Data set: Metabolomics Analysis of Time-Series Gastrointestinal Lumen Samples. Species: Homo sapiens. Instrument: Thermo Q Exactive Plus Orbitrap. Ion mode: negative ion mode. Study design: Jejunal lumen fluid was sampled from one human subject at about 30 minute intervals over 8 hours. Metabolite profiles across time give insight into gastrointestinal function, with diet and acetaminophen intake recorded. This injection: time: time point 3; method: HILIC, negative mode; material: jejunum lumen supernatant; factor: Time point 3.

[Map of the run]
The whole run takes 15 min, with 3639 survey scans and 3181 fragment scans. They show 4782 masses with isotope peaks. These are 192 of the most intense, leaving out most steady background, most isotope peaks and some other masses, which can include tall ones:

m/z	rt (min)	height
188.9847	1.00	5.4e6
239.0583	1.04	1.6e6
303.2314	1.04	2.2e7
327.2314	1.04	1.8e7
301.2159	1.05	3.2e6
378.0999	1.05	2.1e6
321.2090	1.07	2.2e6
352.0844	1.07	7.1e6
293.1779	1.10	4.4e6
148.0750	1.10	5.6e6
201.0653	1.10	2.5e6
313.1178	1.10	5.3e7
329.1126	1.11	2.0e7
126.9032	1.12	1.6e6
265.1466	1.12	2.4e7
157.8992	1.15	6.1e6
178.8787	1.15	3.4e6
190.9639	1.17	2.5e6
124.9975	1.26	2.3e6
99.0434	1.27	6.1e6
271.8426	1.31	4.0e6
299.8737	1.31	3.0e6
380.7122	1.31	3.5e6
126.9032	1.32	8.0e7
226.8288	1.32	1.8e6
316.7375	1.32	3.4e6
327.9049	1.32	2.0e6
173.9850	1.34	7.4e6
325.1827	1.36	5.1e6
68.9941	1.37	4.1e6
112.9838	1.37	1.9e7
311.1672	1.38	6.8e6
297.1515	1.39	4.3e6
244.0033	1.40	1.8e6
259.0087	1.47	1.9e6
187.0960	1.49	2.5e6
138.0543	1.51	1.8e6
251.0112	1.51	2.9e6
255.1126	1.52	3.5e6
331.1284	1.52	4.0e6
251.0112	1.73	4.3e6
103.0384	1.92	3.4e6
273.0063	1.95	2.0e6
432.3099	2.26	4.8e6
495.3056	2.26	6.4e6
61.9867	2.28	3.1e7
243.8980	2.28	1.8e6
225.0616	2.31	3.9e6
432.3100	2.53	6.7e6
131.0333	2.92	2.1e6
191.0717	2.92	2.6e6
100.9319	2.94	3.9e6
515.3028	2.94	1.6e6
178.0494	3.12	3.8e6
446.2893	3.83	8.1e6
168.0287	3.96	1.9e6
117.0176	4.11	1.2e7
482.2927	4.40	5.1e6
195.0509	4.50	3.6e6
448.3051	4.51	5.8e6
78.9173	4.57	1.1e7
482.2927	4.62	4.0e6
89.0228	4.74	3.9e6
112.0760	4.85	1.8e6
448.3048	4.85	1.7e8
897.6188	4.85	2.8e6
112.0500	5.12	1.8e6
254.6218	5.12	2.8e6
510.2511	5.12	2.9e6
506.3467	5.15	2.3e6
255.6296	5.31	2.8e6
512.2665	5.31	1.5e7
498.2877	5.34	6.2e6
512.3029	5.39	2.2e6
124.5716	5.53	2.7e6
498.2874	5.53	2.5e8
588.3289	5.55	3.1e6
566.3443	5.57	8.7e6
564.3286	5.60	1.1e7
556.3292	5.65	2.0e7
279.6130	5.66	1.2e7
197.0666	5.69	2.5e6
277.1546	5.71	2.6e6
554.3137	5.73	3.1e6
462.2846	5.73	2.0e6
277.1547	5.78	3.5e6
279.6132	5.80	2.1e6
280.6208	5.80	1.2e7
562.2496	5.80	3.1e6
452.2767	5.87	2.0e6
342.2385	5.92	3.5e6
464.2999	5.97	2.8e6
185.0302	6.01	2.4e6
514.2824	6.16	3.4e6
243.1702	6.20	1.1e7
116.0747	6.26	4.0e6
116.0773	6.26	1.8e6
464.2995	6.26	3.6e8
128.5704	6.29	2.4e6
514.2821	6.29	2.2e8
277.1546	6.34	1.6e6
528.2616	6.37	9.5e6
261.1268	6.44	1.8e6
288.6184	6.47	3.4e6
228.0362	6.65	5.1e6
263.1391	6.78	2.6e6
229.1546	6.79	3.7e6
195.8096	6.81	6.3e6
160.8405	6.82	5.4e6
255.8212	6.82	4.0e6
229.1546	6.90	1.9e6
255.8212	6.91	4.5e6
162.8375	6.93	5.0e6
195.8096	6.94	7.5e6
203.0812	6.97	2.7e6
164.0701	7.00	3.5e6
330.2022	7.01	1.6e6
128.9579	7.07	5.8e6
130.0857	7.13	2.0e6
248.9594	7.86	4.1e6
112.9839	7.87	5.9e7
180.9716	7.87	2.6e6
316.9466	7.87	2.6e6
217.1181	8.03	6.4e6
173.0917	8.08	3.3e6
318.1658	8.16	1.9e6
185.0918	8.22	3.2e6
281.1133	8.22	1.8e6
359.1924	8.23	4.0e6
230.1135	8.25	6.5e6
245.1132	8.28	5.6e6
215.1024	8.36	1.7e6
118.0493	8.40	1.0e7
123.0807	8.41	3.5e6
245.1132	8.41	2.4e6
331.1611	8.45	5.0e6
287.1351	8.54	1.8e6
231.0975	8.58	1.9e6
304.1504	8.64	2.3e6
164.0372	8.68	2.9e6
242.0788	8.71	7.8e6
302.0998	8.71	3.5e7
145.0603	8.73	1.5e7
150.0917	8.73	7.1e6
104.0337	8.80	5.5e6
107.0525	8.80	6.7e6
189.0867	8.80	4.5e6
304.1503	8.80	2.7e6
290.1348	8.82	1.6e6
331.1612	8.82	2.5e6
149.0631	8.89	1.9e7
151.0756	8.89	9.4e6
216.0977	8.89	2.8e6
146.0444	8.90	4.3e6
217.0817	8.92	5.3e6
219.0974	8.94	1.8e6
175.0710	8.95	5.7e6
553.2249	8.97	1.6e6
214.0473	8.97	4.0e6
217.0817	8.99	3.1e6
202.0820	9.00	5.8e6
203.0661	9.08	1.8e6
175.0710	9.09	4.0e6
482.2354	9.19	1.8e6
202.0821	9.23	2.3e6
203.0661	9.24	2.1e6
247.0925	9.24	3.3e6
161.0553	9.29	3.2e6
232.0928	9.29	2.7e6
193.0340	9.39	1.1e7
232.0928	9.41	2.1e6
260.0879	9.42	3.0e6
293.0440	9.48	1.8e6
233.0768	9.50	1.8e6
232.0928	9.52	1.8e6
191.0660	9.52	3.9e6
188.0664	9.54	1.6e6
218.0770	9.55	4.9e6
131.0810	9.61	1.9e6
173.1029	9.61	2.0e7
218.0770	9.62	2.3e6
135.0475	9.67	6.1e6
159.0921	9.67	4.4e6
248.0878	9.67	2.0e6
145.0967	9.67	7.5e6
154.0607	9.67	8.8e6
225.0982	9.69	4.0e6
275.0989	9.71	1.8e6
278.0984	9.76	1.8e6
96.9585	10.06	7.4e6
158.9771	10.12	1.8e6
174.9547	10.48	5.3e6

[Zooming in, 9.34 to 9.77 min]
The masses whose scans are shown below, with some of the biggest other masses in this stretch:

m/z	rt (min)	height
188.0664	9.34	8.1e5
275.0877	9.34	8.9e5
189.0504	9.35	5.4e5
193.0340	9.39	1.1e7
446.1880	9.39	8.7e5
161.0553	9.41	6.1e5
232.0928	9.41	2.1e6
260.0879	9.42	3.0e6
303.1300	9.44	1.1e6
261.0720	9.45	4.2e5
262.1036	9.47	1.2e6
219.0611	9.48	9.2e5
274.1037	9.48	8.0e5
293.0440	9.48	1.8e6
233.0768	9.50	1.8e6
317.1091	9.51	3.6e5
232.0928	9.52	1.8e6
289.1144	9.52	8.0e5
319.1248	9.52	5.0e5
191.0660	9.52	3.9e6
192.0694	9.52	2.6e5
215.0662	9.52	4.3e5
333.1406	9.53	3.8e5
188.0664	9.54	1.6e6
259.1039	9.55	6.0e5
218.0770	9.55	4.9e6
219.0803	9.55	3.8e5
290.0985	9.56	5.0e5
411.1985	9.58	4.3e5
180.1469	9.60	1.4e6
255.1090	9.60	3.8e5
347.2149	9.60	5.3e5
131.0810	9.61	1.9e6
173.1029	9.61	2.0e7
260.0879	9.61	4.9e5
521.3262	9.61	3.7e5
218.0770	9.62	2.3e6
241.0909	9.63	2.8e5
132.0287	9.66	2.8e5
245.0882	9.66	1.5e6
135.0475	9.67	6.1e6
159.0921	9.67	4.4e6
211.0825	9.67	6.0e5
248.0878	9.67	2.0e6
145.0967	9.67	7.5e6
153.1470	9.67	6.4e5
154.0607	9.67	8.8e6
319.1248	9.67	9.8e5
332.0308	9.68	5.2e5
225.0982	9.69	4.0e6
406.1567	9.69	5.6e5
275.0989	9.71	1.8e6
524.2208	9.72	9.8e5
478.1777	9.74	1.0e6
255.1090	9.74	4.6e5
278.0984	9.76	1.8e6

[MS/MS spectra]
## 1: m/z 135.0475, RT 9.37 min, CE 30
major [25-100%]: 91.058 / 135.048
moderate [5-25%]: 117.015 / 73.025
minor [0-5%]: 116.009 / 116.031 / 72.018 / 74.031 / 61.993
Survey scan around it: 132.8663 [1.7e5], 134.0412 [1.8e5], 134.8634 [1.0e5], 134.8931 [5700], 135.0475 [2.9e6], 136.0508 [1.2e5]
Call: Losses from the precursor: CO2 to 91.058. Tentative formulas, best first: C5H11O2S- 0.15.

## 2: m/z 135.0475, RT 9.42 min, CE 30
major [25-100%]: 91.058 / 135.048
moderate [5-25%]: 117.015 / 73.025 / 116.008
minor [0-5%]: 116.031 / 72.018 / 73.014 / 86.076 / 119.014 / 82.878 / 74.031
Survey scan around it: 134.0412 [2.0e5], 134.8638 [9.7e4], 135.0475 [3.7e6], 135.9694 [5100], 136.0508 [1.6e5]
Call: Losses from the precursor: CO2 to 91.058. Tentative formulas, best first: C5H11O2S- 0.09.

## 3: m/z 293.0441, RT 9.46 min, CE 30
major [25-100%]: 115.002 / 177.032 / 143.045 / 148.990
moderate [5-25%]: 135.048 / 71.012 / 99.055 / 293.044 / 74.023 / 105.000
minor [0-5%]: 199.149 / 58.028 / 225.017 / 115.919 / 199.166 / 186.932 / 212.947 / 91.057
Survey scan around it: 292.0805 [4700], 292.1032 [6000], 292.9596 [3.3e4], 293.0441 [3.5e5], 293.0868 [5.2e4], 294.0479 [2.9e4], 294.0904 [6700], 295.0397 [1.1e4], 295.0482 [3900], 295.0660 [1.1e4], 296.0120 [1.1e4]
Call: Ion formula C9H13N2O7S-; adduct and structure open.
Peak assignments:
- 71.012: C3H3O2-
- 74.023: C2H4NO2-
- 99.055: C4H7N2O-
- 105.000: C3H5O2S-
- 115.002: C4H3O4-
- 135.048: C5H11O2S-
- 143.045: C5H7N2O3-
- 148.990: C4H5O4S-
- 177.032: C5H9N2O3S-
- 293.044: C9H13N2O7S- precursor

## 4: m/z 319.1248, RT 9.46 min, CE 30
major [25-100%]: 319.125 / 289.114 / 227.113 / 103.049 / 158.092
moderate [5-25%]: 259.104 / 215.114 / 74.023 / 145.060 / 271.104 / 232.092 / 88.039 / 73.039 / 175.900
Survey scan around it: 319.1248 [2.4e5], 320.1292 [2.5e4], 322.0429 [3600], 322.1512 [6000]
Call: Ion formula probably C11H19N4O7-. This ion alone may not settle the call.
Peak assignments:
- 73.039: C2H5N2O-
- 74.023: C2H4NO2-
- 88.039: C3H6NO2-
- 103.049: C3H7N2O2-
- 145.060: C5H9N2O3-
- 158.092: C6H12N3O2-
- 227.113: C9H15N4O3-
- 232.092: C8H14N3O5-
- 271.104: C10H15N4O5-
- 289.114: C10H17N4O6-
- 319.125: C11H19N4O7- precursor

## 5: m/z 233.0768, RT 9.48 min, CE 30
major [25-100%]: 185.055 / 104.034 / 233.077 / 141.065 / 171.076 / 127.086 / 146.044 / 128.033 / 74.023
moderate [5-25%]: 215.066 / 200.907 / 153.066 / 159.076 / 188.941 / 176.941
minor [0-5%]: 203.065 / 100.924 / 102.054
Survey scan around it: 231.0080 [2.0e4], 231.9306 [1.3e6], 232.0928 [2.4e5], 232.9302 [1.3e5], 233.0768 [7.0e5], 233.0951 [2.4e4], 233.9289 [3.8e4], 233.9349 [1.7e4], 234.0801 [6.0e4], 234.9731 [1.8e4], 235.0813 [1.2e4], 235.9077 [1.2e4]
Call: Tentatively H-glu-ser-oh, NC(CCC(=O)O)C(=O)NC(CO)C(=O)O or a related isomer (C8H14N2O6, [M-H]-). Class: Carboxylic acids and derivatives.
Peak assignments:
- 74.023: C2H4NO2-
- 102.054: C4H8NO2-
- 104.034: C3H6NO3-
- 127.086: C6H11N2O-
- 128.033: C5H6NO3-
- 141.065: C6H9N2O2-
- 146.044: C5H8NO4-
- 153.066: C7H9N2O2-
- 159.076: C6H11N2O3-
- 171.076: C7H11N2O3-
- 185.055: C7H9N2O4-
- 203.065: C7H11N2O5-
- 215.066: C8H11N2O5-
- 233.077: C8H13N2O6- precursor

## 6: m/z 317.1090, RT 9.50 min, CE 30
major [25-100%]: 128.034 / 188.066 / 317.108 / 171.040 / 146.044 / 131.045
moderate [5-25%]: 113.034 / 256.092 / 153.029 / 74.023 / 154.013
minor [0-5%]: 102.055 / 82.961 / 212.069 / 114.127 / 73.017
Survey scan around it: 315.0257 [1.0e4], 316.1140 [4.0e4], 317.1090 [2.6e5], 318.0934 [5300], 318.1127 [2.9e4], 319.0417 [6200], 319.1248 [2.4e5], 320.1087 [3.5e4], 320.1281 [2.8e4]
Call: Ion C11H17N4O7-, likely [M-H]- of C11H18N4O7; structure open.
Peak assignments:
- 74.023: C2H4NO2-
- 113.034: C4H5N2O2-
- 128.034: C5H6NO3-
- 131.045: C4H7N2O3-
- 146.044: C5H8NO4-
- 153.029: C6H5N2O3-
- 154.013: C6H4NO4-
- 171.040: C6H7N2O4-
- 188.066: C6H10N3O4-
- 256.092: C10H14N3O5-
- 317.108: C11H17N4O7- precursor
Candidates for C11H18N4O7 [M-H]-, with the chance of each:
- Asn-Gly-Glu, NC(=O)CC(N)C(=O)NCC(=O)NC(CCC(=O)O)C(=O)O: 0.38
- Gly-Asn-Glu, NCC(=O)NC(CC(N)=O)C(=O)NC(CCC(=O)O)C(=O)O: 0.05
- other: 0.57

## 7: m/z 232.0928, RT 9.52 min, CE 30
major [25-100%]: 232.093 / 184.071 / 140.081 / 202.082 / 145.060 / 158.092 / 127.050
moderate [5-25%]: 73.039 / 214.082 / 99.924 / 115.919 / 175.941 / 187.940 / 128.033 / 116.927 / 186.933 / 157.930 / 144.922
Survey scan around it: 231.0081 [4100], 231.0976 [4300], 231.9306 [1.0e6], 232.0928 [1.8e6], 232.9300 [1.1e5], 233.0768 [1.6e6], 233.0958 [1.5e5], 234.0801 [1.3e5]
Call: Tentatively Ser-Gln, NC(=O)CCC(NC(=O)C(N)CO)C(=O)O or a related isomer (C8H15N3O5, [M-H]-).
Peak assignments:
- 73.039: C2H5N2O-
- 127.050: C5H7N2O2-
- 128.033: C5H6NO3-
- 140.081: C6H10N3O-
- 145.060: C5H9N2O3-
- 158.092: C6H12N3O2-
- 184.071: C7H10N3O3-
- 202.082: C7H12N3O4-
- 214.082: C8H12N3O4-
- 232.093: C8H14N3O5- precursor

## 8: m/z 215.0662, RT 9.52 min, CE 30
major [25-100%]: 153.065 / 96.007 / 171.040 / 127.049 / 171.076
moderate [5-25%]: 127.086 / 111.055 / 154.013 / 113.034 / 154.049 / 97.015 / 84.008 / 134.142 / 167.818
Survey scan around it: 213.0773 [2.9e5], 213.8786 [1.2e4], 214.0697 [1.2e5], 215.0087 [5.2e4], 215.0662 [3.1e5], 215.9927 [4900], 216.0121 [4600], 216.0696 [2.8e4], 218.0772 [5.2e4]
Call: Elutes with scan 5, and the two masses fit one molecule, C8H14N2O6, as [M-H]- there and [M-H-H2O]- here. That would make the ion C8H11N2O5-.
Peak assignments:
- 84.008: C3H2NO2-
- 96.007: C4H2NO2-
- 111.055: C5H7N2O-
- 113.034: C4H5N2O2-
- 127.049: C5H7N2O2-
- 127.086: C6H11N2O-
- 153.065: C7H9N2O2-
- 154.013: C6H4NO4-
- 154.049: C7H8NO3-
- 171.040: C6H7N2O4-
- 171.076: C7H11N2O3-

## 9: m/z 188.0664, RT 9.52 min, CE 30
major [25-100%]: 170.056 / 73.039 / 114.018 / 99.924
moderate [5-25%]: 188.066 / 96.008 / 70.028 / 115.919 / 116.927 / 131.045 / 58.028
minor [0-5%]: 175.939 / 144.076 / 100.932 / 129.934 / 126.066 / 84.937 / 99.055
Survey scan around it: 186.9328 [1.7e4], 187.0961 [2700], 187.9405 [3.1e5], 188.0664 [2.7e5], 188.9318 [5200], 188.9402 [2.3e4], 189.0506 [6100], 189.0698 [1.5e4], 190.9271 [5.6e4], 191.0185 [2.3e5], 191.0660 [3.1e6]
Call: Tentatively Glycyl-asparagine, NCC(=O)NC(CC(N)=O)C(=O)O or a related isomer (C6H11N3O4, [M-H]-). Class: Carboxylic acids and derivatives. The spectrum may be mixed.
Peak assignments:
- 58.028: C2H4NO-
- 70.028: C3H4NO-
- 73.039: C2H5N2O-
- 96.008: C4H2NO2-
- 114.018: C4H4NO3-
- 131.045: C4H7N2O3-
- 170.056: C6H8N3O3-
- 188.066: C6H10N3O4- precursor

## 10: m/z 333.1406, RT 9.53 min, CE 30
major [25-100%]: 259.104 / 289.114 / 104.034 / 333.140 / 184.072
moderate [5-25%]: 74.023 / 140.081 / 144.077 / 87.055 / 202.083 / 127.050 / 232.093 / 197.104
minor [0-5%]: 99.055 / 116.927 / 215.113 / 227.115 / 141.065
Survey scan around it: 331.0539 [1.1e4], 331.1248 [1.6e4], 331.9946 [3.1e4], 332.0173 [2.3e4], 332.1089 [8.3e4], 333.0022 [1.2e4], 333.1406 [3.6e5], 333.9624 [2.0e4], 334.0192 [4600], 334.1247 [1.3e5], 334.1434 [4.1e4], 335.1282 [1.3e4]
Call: Ion formula probably C12H21N4O7-. This ion alone may not settle the call.
Peak assignments:
- 74.023: C2H4NO2-
- 87.055: C3H7N2O-
- 99.055: C4H7N2O-
- 104.034: C3H6NO3-
- 127.050: C5H7N2O2-
- 140.081: C6H10N3O-
- 141.065: C6H9N2O2-
- 144.077: C5H10N3O2-
- 215.113: C8H15N4O3-
- 333.140: C12H21N4O7- precursor

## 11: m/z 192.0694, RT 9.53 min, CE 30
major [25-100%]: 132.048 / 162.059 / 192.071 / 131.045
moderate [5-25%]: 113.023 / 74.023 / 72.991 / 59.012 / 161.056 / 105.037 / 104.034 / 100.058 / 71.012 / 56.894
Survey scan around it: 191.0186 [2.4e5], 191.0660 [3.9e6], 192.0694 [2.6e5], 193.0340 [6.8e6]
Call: Ion formula probably C6H11N2O5-. The selected precursor is its M+1 isotope peak.

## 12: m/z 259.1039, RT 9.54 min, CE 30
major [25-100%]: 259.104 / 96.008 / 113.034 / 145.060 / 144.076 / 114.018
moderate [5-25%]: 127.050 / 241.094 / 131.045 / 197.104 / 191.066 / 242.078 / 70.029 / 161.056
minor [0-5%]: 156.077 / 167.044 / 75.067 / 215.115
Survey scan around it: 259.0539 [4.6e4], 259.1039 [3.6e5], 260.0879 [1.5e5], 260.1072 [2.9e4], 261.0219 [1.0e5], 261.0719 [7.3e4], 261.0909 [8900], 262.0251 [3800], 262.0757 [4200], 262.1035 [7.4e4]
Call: Appears at about the same time as scan 10, whose fragments include this mass, so it may be a piece broken off in the ion source. Without that clue: Ion formula C9H15N4O5-; adduct and structure open.
Peak assignments:
- 70.029: C3H4NO-
- 96.008: C4H2NO2-
- 113.034: C4H5N2O2-
- 114.018: C4H4NO3-
- 127.050: C5H7N2O2-
- 131.045: C4H7N2O3-
- 144.076: C5H10N3O2-
- 145.060: C5H9N2O3-
- 156.077: C6H10N3O2-
- 161.056: C5H9N2O4-
- 167.044: C7H7N2O3-
- 191.066: C6H11N2O5-
- 197.104: C8H13N4O2-
- 259.104: C9H15N4O5- precursor

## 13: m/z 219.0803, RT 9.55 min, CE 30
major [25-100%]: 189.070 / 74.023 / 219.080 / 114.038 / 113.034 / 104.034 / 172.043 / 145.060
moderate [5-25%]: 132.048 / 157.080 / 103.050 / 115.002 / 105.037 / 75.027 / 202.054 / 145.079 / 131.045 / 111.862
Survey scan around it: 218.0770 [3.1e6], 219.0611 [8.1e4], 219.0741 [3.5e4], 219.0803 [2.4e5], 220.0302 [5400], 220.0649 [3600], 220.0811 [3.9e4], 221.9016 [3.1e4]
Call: Ion formula C7H12N3O5-; adduct and structure open. The selected precursor is its M+1 isotope peak.

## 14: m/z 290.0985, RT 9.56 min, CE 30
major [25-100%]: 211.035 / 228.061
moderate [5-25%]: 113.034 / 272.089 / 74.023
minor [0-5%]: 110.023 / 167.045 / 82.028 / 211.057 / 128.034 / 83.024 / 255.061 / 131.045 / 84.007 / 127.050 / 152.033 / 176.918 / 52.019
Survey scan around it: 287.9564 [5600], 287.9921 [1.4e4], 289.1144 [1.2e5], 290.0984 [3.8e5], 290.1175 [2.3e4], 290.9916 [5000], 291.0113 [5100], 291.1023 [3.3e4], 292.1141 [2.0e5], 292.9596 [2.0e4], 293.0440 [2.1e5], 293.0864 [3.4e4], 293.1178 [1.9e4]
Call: Ion C10H16N3O7-, likely [M-H]- of C10H17N3O7; structure open.
Peak assignments:
- 74.023: C2H4NO2-
- 82.028: C4H4NO-
- 110.023: C5H4NO2-
- 113.034: C4H5N2O2-
- 167.045: C7H7N2O3-
- 211.035: C8H7N2O5-
- 228.061: C8H10N3O5-
Candidates for C10H17N3O7 [M-H]-, with the chance of each:
- Asp-Thr-Gly, CC(O)C(NC(=O)C(N)CC(=O)O)C(=O)NCC(=O)O: 0.07
- Asp-Gly-Thr, CC(O)C(NC(=O)CNC(=O)C(N)CC(=O)O)C(=O)O: 0.06
- other: 0.87

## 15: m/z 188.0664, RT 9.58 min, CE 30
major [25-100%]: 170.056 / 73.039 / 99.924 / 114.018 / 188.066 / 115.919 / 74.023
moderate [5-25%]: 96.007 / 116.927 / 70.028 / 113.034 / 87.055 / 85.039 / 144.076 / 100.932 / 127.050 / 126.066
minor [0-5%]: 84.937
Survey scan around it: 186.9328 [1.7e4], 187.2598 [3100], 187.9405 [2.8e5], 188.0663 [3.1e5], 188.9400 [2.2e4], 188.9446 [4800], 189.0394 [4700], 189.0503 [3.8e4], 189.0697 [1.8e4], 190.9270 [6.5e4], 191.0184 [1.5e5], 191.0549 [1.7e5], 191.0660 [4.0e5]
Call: Tentatively Glycyl-asparagine, NCC(=O)NC(CC(N)=O)C(=O)O or a related isomer (C6H11N3O4, [M-H]-).
Peak assignments:
- 70.028: C3H4NO-
- 73.039: C2H5N2O-
- 74.023: C2H4NO2-
- 85.039: C3H5N2O-
- 87.055: C3H7N2O-
- 96.007: C4H2NO2-
- 113.034: C4H5N2O2-
- 114.018: C4H4NO3-
- 126.066: C5H8N3O-
- 127.050: C5H7N2O2-
- 144.076: C5H10N3O2-
- 170.056: C6H8N3O3-
- 188.066: C6H10N3O4- precursor

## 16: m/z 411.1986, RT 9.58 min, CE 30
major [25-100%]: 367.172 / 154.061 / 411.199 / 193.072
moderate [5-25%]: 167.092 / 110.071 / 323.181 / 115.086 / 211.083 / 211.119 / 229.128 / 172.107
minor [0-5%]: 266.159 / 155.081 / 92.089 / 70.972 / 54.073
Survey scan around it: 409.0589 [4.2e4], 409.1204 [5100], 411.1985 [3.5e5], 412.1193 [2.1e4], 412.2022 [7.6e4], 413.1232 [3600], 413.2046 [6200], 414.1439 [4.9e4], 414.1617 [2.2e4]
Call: Ion C17H27N6O6-, likely [M-H]- of C17H28N6O6; structure open.
Peak assignments:
- 110.071: C5H8N3-
- 115.086: C5H11N2O-
- 154.061: C6H8N3O2-
- 167.092: C7H11N4O-
- 172.107: C7H14N3O2-
- 211.119: C9H15N4O2-
- 229.128: C9H17N4O3-
- 323.181: C14H23N6O3-
- 367.172: C15H23N6O5-
- 411.199: C17H27N6O6- precursor

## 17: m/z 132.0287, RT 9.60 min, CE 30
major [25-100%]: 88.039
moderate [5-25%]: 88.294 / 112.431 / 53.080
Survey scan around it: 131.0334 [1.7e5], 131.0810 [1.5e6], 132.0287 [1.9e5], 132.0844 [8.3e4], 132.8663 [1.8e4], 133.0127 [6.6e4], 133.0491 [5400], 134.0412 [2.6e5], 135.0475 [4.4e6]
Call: Ion C4H6NO4-, likely [M-H]- of C4H7NO4; structure open. This scan alone may not settle the call.
Peak assignments:
- 88.039: C3H6NO2-
Candidates for C4H7NO4 [M-H]-, with the chance of each:
- Aspartic acid, NC(CC(=O)O)C(=O)O: 0.38
- other: 0.62

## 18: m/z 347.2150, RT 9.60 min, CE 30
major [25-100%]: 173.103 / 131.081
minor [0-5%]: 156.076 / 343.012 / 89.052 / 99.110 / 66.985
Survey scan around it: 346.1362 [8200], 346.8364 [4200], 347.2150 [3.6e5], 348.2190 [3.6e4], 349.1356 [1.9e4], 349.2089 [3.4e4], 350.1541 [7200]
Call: Ion formula C12H27N8O4-; adduct and structure open.
Peak assignments:
- 131.081: C5H11N2O2-
- 156.076: C6H10N3O2-
- 173.103: C6H13N4O2-

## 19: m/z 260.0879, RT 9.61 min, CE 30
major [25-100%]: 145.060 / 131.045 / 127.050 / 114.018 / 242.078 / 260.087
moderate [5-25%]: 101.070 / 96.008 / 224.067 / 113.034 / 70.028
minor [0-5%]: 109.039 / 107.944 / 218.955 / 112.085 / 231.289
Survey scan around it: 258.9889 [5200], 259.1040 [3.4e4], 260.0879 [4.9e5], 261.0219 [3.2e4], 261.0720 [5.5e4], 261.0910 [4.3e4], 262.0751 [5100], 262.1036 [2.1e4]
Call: Ion C9H14N3O6-, likely [M-H]- of C9H15N3O6; structure open. Class: Carboxylic acids and derivatives.
Peak assignments:
- 70.028: C3H4NO-
- 96.008: C4H2NO2-
- 101.070: C4H9N2O-
- 113.034: C4H5N2O2-
- 114.018: C4H4NO3-
- 127.050: C5H7N2O2-
- 131.045: C4H7N2O3-
- 145.060: C5H9N2O3-
- 224.067: C9H10N3O4-
- 260.087: C9H14N3O6- precursor
Candidates for C9H15N3O6 [M-H]-, with the chance of each:
- aspartylglutamine, NC(=O)CCC(NC(=O)C(N)CC(=O)O)C(=O)O: 0.29
- glu-asn, NC(=O)CC(NC(=O)C(N)CCC(=O)O)C(=O)O: 0.13
- other: 0.58

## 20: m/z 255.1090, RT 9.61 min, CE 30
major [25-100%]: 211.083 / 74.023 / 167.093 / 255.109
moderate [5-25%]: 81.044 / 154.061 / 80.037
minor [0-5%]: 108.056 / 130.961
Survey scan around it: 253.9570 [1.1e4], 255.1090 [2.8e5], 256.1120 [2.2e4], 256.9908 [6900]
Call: Tentatively Histidylthreonine, CC(O)C(NC(=O)C(N)Cc1c[nH]cn1)C(=O)O or a related isomer (C10H16N4O4, [M-H]-).
Peak assignments:
- 74.023: C2H4NO2-
- 81.044: C4H5N2-
- 108.056: C5H6N3-
- 154.061: C6H8N3O2-
- 167.093: C7H11N4O-
- 211.083: C8H11N4O3-
- 255.109: C10H15N4O4- precursor

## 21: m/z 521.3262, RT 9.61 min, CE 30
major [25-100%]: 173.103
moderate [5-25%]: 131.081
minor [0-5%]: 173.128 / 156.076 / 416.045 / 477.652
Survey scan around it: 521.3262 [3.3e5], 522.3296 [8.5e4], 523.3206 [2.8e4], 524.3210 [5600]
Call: Not annotated.

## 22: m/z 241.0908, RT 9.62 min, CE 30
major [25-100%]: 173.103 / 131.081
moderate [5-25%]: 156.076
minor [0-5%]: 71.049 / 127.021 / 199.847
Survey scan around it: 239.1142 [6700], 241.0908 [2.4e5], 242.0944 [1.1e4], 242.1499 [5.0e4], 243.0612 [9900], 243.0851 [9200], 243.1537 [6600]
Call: Likely Arginine, NC(N)=NCCCC(N)C(=O)O (C6H14N4O2, [M-H+HCOONa]-). This ion alone may not settle the call.
Peak assignments:
- 131.081: C5H11N2O2-
- 156.076: C6H10N3O2-
- 173.103: C6H13N4O2-

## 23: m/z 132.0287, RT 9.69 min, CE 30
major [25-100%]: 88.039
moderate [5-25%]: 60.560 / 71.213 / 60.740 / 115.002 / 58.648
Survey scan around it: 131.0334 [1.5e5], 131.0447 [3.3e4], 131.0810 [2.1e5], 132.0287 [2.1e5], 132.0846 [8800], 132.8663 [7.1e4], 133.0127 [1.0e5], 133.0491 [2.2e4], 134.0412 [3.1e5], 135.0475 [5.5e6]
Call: Aspartic acid, NC(CC(=O)O)C(=O)O; C4H7NO4, [M-H]-. No standard was run. Class: Carboxylic acids and derivatives.
Peak assignments:
- 88.039: C3H6NO2-
- 115.002: C4H3O4-
Candidates for C4H7NO4 [M-H]-, with the chance of each:
- Aspartic acid, NC(CC(=O)O)C(=O)O: 0.96
- other: 0.04

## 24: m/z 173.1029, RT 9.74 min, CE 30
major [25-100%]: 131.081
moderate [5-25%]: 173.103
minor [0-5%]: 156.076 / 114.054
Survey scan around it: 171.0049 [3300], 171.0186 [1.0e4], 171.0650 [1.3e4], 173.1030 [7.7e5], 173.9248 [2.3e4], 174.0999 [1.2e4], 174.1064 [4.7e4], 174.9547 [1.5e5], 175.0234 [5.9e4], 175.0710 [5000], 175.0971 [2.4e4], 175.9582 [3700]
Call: Appears at about the same time as scan 22, and the two masses fit one molecule, C6H14N4O2, as [M-H+HCOONa]- there and [M-H]- here. Arginine, NC(N)=NCCCC(N)C(=O)O; C6H14N4O2, [M-H]-. No standard was run.
Peak assignments:
- 131.081: C5H11N2O2-
- 156.076: C6H10N3O2-
- 173.103: C6H13N4O2- precursor
Candidates for C6H14N4O2 [M-H]-, with the chance of each:
- Arginine, NC(N)=NCCCC(N)C(=O)O: 0.92
- other: 0.08

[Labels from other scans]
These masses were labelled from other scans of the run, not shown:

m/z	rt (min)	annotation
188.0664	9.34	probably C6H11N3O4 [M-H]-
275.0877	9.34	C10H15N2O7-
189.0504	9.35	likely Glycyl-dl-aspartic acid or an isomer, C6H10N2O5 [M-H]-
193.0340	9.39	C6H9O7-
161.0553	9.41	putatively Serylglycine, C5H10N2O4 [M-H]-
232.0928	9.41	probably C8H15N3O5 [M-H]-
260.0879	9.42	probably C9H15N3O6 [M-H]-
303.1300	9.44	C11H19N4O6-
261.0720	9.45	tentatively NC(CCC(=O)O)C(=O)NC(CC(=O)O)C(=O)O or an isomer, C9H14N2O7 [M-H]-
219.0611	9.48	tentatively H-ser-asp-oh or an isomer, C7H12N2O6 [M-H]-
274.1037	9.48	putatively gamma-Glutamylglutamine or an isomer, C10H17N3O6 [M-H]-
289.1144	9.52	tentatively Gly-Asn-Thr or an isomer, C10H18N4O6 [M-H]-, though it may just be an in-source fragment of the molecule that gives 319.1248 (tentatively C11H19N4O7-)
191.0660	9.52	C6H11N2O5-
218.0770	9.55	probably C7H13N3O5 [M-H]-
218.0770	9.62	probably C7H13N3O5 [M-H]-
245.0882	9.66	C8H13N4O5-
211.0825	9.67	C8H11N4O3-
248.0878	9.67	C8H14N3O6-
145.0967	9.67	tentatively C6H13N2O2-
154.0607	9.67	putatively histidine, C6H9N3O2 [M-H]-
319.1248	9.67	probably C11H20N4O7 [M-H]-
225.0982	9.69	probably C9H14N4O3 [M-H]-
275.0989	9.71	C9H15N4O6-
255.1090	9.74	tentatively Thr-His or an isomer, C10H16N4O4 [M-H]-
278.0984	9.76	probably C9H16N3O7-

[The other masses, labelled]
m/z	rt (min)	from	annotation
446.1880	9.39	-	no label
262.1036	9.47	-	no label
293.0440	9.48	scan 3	C9H13N2O7S-
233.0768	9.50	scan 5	tentatively H-glu-ser-oh or an isomer, C8H14N2O6 [M-H]-
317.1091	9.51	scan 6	probably C11H18N4O7 [M-H]-
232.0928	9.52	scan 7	tentatively Ser-Gln or an isomer, C8H15N3O5 [M-H]-
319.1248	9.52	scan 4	tentatively C11H19N4O7-
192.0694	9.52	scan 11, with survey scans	probably an isotope peak of 191.0660
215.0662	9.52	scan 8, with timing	probably [M-H-H2O]- of the molecule that gives 233.0768 (tentatively H-glu-ser-oh or an isomer)
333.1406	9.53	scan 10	tentatively C12H21N4O7-
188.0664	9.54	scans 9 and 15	tentatively Glycyl-asparagine or an isomer, C6H11N3O4 [M-H]- (the spectrum may be mixed)
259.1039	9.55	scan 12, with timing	C9H15N4O5-, probably an in-source fragment of the molecule that gives 333.1406 (tentatively C12H21N4O7-)
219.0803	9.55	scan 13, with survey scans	probably an isotope peak of 218.0770
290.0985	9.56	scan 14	probably C10H17N3O7 [M-H]-
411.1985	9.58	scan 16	probably C17H28N6O6 [M-H]-
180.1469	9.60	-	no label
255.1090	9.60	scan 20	tentatively Histidylthreonine or an isomer, C10H16N4O4 [M-H]-
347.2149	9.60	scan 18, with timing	probably [2M-H]- of the molecule that gives 241.0909 (likely Arginine)
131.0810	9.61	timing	probably an in-source fragment of the molecule that gives 173.1029 (Arginine)
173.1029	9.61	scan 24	Arginine, C6H14N4O2 [M-H]-
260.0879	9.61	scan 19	probably C9H15N3O6 [M-H]-
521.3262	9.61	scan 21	no label
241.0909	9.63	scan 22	likely Arginine, C6H14N4O2 [M-H+HCOONa]-
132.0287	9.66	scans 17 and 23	Aspartic acid, C4H7NO4 [M-H]-
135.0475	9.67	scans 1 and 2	no label
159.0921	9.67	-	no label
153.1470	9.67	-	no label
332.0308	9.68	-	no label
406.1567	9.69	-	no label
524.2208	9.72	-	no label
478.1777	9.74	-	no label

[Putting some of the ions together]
- At 9.50 min, 2 masses probably come from one molecule, tentatively H-glu-ser-oh or an isomer (C8H14N2O6): 233.0768 [M-H]- and 215.0662 [M-H-H2O]-.
- At 9.61 min, 2 masses probably come from one molecule, Arginine (C6H14N4O2): 173.1029 [M-H]- and 131.0810 fragment.
- At 9.63 min, 2 masses probably come from one molecule, likely Arginine (C6H14N4O2): 241.0909 [M-H+HCOONa]- and 347.2149 [2M-H]-.